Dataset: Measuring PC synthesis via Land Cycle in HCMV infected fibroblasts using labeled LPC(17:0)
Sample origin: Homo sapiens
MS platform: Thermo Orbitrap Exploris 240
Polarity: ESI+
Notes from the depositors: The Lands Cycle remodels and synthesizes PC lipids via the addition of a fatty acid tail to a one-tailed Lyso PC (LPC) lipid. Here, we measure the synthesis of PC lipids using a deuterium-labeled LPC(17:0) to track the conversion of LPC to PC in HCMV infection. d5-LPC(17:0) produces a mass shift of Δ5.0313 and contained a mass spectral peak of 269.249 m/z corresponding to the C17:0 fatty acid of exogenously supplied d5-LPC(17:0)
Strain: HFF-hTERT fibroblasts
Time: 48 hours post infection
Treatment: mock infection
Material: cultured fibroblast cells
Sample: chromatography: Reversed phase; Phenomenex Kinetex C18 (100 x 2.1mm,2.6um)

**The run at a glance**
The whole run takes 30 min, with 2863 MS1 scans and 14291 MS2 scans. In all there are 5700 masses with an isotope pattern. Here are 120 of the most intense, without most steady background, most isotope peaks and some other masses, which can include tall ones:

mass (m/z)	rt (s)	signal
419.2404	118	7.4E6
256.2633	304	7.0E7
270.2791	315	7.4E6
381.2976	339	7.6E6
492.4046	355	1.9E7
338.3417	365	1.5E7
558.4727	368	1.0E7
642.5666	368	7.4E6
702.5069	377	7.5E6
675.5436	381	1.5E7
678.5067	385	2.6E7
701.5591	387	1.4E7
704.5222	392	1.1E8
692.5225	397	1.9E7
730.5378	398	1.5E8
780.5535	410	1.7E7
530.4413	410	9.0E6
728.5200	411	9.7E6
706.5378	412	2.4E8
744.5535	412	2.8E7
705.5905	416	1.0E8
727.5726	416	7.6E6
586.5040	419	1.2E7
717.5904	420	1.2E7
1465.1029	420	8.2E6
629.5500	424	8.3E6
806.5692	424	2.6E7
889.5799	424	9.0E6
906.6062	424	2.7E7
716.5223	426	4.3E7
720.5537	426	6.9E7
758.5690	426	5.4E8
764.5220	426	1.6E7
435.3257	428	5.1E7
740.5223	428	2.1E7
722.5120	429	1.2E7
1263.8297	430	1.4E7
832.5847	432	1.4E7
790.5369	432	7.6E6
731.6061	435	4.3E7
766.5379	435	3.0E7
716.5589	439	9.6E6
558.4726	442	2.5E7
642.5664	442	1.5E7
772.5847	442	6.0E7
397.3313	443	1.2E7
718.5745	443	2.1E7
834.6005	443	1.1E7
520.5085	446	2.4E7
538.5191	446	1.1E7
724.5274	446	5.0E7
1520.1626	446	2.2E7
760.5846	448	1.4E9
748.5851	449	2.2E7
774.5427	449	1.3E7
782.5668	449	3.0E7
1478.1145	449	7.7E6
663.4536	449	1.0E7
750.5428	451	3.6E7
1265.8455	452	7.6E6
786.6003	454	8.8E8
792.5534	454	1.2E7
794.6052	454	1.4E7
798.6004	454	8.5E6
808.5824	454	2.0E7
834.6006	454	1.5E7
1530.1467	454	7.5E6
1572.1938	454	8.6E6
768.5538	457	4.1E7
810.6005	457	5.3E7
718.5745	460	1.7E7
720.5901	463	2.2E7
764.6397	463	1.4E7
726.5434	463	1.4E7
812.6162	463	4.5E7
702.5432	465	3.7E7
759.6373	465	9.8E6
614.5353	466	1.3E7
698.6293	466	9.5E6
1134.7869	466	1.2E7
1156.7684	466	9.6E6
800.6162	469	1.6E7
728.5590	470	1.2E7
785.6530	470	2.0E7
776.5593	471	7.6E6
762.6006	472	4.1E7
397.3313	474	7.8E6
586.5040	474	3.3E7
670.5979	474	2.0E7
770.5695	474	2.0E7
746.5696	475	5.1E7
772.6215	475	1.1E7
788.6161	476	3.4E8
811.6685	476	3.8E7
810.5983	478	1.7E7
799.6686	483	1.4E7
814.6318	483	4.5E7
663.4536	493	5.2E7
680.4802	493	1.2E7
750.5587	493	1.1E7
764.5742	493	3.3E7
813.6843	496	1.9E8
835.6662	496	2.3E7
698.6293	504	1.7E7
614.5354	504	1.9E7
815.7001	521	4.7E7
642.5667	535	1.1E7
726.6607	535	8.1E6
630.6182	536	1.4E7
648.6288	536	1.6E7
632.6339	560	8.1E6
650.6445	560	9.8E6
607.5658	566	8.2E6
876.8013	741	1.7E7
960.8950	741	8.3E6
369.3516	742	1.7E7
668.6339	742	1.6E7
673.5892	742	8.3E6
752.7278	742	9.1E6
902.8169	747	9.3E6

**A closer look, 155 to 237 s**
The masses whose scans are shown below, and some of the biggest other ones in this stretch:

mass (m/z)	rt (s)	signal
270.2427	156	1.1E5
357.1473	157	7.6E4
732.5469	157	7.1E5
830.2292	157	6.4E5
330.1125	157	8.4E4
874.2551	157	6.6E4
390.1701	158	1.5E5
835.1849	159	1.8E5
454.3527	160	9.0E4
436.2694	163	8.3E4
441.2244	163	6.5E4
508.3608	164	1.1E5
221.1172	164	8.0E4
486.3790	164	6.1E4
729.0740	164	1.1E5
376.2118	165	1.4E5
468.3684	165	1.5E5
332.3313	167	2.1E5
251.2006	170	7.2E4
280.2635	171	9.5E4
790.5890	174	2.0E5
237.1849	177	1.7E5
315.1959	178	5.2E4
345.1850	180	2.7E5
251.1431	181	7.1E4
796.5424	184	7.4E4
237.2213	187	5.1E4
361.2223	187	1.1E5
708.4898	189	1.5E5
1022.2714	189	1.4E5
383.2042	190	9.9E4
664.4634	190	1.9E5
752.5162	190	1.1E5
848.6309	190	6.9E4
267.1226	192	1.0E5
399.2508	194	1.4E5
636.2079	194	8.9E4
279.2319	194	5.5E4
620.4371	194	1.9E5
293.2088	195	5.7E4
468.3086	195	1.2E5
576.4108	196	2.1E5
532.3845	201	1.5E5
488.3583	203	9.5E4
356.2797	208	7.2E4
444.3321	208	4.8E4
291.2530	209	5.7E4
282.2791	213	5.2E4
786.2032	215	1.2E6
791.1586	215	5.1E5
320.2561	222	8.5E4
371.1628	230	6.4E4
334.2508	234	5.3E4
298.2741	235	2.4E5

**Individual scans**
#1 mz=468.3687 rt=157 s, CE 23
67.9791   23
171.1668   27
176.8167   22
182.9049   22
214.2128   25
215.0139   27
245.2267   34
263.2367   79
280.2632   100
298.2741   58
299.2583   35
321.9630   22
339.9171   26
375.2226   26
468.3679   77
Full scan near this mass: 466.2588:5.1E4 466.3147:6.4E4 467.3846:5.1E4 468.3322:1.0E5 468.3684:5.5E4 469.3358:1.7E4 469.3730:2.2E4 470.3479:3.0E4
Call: Tentative composition C27H50NO5+. A better scan would help confirm this. Estimated probability 0.76. The spectrum may be mixed.

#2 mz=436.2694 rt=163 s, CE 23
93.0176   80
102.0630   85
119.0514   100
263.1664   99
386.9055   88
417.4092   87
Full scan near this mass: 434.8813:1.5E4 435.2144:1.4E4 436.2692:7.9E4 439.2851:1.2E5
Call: Tentative composition C24H38NO6+. This ion alone may not settle the call. Much of the strong signal is not assigned to this ion.

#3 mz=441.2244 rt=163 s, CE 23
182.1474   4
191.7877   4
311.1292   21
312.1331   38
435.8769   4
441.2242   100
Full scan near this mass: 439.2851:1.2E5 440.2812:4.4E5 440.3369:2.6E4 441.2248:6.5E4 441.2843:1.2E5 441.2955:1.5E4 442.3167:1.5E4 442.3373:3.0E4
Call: Tentative composition C24H34NaO6+. Estimated probability 0.51. The spectrum may be mixed.
Chance of each structure for C24H34O6 [M+Na]+: COCC(Cc1ccc(OC)c(OC)c1)C(COC)Cc1ccc(OC)c(OC)c1, p=0.11; something else, p=0.89

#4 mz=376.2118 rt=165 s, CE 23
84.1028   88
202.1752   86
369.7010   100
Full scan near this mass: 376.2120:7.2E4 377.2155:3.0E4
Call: Tentative composition C21H30NO5+. This ion alone may not settle the call. Much of the strong signal is not assigned to this ion.

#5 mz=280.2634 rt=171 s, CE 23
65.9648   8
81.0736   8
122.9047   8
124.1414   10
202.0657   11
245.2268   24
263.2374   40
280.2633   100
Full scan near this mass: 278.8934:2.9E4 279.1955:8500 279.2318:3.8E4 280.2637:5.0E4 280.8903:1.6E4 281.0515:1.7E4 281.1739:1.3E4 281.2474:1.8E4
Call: The ion is C18H34NO+. Estimated probability 1.00.

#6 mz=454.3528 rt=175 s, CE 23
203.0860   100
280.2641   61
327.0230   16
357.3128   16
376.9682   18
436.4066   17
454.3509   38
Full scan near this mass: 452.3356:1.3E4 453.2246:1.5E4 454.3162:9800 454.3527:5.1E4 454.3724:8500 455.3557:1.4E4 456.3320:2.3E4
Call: Tentative formulas, best first: C26H48NO5+ 0.74.

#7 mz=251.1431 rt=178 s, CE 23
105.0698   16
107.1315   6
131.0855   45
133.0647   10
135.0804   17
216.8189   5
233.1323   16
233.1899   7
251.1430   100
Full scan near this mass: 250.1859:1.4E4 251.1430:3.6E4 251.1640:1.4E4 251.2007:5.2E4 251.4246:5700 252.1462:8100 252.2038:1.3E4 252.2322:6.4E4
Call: The ion is C18H19O+. Estimated probability 1.00.

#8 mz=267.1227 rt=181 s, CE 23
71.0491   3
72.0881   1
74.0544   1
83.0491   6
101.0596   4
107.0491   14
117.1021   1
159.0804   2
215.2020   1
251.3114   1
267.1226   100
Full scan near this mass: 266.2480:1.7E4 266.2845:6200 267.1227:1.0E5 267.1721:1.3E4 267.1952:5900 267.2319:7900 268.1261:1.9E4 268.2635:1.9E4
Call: Fragments: 107.0491 C7H7O+, 101.0596 C5H9O2+, 83.0491 C5H7O+, 71.0491 C4H7O+. The ion is C14H19O5+. Estimated probability 0.99.

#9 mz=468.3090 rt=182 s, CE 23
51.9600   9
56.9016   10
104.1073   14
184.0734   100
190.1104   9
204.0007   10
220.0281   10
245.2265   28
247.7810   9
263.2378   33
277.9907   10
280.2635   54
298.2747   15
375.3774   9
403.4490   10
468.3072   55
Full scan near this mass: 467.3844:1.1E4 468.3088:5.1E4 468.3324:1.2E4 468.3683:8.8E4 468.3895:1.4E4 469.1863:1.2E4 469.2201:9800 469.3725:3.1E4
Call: Peaks explained: 280.2635 C18H34NO+, 184.0734 C5H15NO4P+. The ion is C22H47NO7P+. Estimated probability 1.00. Likely class: Glycerophospholipids.

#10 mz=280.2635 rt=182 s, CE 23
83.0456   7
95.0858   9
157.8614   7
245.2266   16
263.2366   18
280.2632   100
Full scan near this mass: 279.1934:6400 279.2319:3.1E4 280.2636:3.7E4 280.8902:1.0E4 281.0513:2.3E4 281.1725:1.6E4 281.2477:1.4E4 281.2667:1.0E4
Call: The ion is C18H34NO+. Estimated probability 1.00.

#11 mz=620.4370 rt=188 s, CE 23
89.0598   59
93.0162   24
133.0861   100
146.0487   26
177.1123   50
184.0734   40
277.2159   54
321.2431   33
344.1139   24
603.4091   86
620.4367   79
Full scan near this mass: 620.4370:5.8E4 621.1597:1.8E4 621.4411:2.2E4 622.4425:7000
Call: Fragment formulas: 603.4091 C32H59O10+, 277.2159 C18H29O2+, 133.0861 C6H13O3+, 89.0598 C4H9O2+. Formula C32H58O10 ([M+NH4]+), rings plus double bonds: 4. No structure assigned.

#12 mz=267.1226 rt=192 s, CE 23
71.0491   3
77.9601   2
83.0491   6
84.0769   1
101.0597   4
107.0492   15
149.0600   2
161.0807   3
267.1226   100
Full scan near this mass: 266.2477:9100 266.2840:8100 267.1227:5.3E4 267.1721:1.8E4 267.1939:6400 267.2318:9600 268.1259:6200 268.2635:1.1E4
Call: The ion is C14H19O5+. Estimated probability 0.99.

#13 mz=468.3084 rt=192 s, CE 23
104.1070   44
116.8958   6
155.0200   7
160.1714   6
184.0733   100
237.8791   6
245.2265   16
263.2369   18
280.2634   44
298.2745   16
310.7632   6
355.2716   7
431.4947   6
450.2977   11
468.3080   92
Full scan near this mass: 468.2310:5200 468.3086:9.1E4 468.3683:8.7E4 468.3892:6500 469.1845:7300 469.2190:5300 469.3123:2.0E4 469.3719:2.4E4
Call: Assigned product ions: 184.0733 C5H15NO4P+, 104.1070 C5H14NO+. The ion is C22H47NO7P+. Estimated probability 1.00. Likely class: Glycerophospholipids.

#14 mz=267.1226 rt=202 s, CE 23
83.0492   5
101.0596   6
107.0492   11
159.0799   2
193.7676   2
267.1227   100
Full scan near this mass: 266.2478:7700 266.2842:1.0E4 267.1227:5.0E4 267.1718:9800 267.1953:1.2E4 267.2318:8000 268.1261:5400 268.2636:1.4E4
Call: The ion is C14H19O5+. Estimated probability 0.99.

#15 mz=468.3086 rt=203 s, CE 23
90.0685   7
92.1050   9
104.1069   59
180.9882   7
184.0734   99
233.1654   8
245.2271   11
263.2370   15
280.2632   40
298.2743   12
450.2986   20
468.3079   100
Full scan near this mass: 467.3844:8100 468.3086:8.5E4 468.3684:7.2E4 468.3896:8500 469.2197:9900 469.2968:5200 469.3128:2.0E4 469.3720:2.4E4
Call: LPC 14:0, C22H46NO7P, [M+H]+; lysophosphatidylcholine by its class-specific fragments.

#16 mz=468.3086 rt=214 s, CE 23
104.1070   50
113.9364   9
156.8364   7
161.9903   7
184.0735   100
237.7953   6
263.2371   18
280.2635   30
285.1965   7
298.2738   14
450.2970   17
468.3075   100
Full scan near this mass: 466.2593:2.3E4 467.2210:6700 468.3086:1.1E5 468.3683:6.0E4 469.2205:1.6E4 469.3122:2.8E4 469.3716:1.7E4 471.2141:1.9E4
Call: Fragments: 450.2970 C22H45NO6P+, 298.2738 C18H36NO2+, 280.2635 C18H34NO+, 184.0735 C5H15NO4P+, 104.1070 C5H14NO+. LPC 14:0, C22H46NO7P, [M+H]+; lysophosphatidylcholine by its class-specific fragments.

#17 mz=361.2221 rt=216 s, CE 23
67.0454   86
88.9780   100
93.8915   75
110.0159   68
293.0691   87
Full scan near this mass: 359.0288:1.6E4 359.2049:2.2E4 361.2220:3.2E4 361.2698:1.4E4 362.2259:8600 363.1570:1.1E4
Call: Tentative composition C18H33O7+. This ion alone may not settle the call.

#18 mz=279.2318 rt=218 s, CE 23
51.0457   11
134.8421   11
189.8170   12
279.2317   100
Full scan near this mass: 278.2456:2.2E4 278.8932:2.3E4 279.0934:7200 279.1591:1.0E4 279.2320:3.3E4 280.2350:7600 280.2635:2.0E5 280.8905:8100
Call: Tentative composition C18H31O2+. The spectrum may be mixed.

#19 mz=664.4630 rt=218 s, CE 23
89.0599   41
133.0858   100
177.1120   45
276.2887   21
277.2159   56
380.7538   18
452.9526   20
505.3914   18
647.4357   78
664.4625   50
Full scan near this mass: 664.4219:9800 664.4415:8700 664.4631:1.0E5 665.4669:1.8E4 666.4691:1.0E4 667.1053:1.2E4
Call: Losses from the precursor: NH3 to 647.4357. [M+NH4]+ of C34H62O11; best candidate, uncertain: Oxtoxynol-10, CC(C)(C)CC(C)(C)c1ccc(OCCOCCOCCOCCOCCOCCOCCOCCOCCOCCO)cc1. Estimated probability 0.57. Likely class: Benzene and substituted derivatives.
Chance of each structure for C34H62O11 [M+NH4]+: Oxtoxynol-10, CC(C)(C)CC(C)(C)c1ccc(OCCOCCOCCOCCOCCOCCOCCOCCOCCOCCO)cc1, p=0.57; CCCCCCCCc1ccc(OCCOCCOCCOCCOCCOCCOCCOCCOCCOCCO)cc1, p=0.06; CCCCCC(C)(C)c1ccc(OCCOCCOCCOCCOCCOCCOCCOCCOCCOCCO)cc1, p=0.04; CC(C)(C)c1ccc(OCCOCCOCCOCCOCCOCCOCCOCCOCCOCCO)c(C(C)(C)C)c1, p=0.03; something else, p=0.30

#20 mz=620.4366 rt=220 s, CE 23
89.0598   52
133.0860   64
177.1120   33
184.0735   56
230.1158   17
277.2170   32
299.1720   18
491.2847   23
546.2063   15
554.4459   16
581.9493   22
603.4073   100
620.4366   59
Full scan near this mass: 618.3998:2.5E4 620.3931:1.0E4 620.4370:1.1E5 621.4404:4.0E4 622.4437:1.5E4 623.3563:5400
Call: Unassigned.

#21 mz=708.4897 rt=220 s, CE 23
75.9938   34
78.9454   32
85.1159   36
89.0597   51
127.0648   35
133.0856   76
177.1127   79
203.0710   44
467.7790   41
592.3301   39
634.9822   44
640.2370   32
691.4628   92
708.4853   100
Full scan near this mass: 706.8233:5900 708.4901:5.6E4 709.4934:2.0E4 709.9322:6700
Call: Losses from the precursor: NH3 to 691.4628. Likely formula C36H66O12 ([M+NH4]+, ion C36H70NO12+). A better scan would help confirm this. Estimated probability 0.90.
Chance of each structure for C36H66O12 [M+NH4]+: CCCCCCCCc1ccc(OCCOCCOCCOCCOCCOCCOCCOCCOCCOCCOCCO)cc1, p=0.34; Octoxynol-11, CC(C)(C)CC(C)(C)c1ccc(OCCOCCOCCOCCOCCOCCOCCOCCOCCOCCOCCO)cc1, p=0.29; something else, p=0.37

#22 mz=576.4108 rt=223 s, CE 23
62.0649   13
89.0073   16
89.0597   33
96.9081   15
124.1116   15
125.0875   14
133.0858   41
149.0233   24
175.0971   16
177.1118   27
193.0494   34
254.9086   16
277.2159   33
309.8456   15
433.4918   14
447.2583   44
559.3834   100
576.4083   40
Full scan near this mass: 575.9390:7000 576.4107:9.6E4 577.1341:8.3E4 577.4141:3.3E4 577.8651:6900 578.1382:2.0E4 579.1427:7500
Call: Assigned ions: 559.3834 C30H55O9+, 447.2583 C22H39O9+, 193.0494 C10H9O4+, 133.0858 C6H13O3+. The ion is C30H58NO9+. Estimated probability 0.99.

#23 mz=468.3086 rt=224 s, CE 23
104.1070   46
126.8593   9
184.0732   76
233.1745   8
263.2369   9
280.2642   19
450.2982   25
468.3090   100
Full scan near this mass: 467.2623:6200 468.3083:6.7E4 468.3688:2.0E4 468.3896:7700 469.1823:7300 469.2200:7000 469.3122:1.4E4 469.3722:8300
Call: Fragments are those of a lysophosphatidylcholine. Mass fits LPC 14:0, C22H46NO7P, as [M+H]+. Branching and the place of the chain on the backbone are not determined.

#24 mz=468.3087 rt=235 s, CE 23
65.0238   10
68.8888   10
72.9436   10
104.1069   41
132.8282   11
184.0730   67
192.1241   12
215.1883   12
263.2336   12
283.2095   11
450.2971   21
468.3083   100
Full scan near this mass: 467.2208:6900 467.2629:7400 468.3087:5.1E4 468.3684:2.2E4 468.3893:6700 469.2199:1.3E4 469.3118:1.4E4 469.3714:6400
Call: Fragment formulas: 450.2971 C22H45NO6P+, 184.0730 C5H15NO4P+, 104.1069 C5H14NO+, 65.0238 CH5O3+. lysophosphatidylcholine; LPC 14:0; C22H46NO7P; [M+H]+. Branching and the place of the chain on the backbone are not determined.

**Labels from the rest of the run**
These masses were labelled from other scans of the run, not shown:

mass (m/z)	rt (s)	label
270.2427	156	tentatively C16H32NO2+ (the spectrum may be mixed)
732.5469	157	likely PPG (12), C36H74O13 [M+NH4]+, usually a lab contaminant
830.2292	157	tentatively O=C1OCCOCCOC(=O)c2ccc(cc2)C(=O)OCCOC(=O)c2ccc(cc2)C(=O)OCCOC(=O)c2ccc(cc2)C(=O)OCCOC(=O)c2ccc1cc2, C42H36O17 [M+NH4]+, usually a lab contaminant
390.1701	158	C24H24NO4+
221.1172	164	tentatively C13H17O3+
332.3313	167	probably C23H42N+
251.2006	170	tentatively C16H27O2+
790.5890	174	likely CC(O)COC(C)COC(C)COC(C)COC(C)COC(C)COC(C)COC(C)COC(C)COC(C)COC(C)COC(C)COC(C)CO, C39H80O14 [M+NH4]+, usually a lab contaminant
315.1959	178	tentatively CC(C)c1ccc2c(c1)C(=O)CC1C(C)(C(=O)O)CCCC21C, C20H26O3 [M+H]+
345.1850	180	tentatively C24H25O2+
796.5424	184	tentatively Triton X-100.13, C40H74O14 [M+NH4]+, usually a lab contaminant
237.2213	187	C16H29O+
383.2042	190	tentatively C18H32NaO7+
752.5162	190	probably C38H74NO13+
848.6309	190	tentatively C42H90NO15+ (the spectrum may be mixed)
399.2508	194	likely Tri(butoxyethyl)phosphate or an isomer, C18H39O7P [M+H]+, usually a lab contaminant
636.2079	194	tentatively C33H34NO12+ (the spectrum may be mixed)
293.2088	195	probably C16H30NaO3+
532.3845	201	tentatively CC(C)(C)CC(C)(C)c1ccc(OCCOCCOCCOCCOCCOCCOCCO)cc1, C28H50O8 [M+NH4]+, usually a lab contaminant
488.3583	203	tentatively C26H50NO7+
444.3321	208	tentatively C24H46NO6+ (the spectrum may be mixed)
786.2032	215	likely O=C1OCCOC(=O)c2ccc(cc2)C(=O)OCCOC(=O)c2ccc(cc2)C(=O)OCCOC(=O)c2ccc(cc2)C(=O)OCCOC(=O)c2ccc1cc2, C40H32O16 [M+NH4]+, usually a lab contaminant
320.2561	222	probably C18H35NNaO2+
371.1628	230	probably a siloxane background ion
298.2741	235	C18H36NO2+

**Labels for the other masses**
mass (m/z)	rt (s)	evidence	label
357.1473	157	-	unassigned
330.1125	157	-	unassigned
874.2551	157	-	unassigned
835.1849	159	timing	probably [M+Na]+ of the molecule that gives 830.2292 (C42H36O17), usually a lab contaminant
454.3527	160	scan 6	unassigned
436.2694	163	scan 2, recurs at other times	tentatively C24H38NO6+ (the spectrum may be mixed) (perhaps background, or a peak's tail)
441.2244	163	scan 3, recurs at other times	tentatively C24H34NaO6+ (the spectrum may be mixed) (perhaps background, or a peak's tail)
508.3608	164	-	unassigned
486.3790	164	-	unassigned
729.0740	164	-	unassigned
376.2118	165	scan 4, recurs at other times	tentatively C21H30NO5+ (the spectrum may be mixed) (perhaps background, or a peak's tail)
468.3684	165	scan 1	tentatively C27H50NO5+ (the spectrum may be mixed)
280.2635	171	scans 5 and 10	C18H34NO+
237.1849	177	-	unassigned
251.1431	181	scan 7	C18H19O+
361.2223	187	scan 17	tentatively C18H33O7+
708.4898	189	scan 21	probably C36H66O12 [M+NH4]+
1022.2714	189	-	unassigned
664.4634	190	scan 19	tentatively Oxtoxynol-10, C34H62O11 [M+NH4]+, usually a lab contaminant
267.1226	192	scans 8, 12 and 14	C14H19O5+
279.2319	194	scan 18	tentatively C18H31O2+ (the spectrum may be mixed)
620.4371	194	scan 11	probably C32H58O10 [M+NH4]+
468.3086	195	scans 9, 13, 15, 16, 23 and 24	LPC 14:0, C22H46NO7P [M+H]+
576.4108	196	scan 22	C30H58NO9+
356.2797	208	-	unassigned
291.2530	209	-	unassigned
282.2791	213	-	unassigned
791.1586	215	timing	probably [M+Na]+ of the molecule that gives 786.2032 (C40H32O16), usually a lab contaminant
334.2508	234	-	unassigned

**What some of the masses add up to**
- At 157 s, 2 masses probably come from one molecule, tentatively O=C1OCCOCCOC(=O)c2ccc(cc2)C(=O)OCCOC(=O)c2ccc(cc2)C(=O)OCCOC(=O)c2ccc(cc2)C(=O)OCCOC(=O)c2ccc1cc2 (C42H36O17), usually a lab contaminant: 830.2292 [M+NH4]+ and 835.1849 [M+Na]+.
- At 215 s, 2 masses probably come from one molecule, likely O=C1OCCOC(=O)c2ccc(cc2)C(=O)OCCOC(=O)c2ccc(cc2)C(=O)OCCOC(=O)c2ccc(cc2)C(=O)OCCOC(=O)c2ccc1cc2 (C40H32O16), usually a lab contaminant: 786.2032 [M+NH4]+ and 791.1586 [M+Na]+.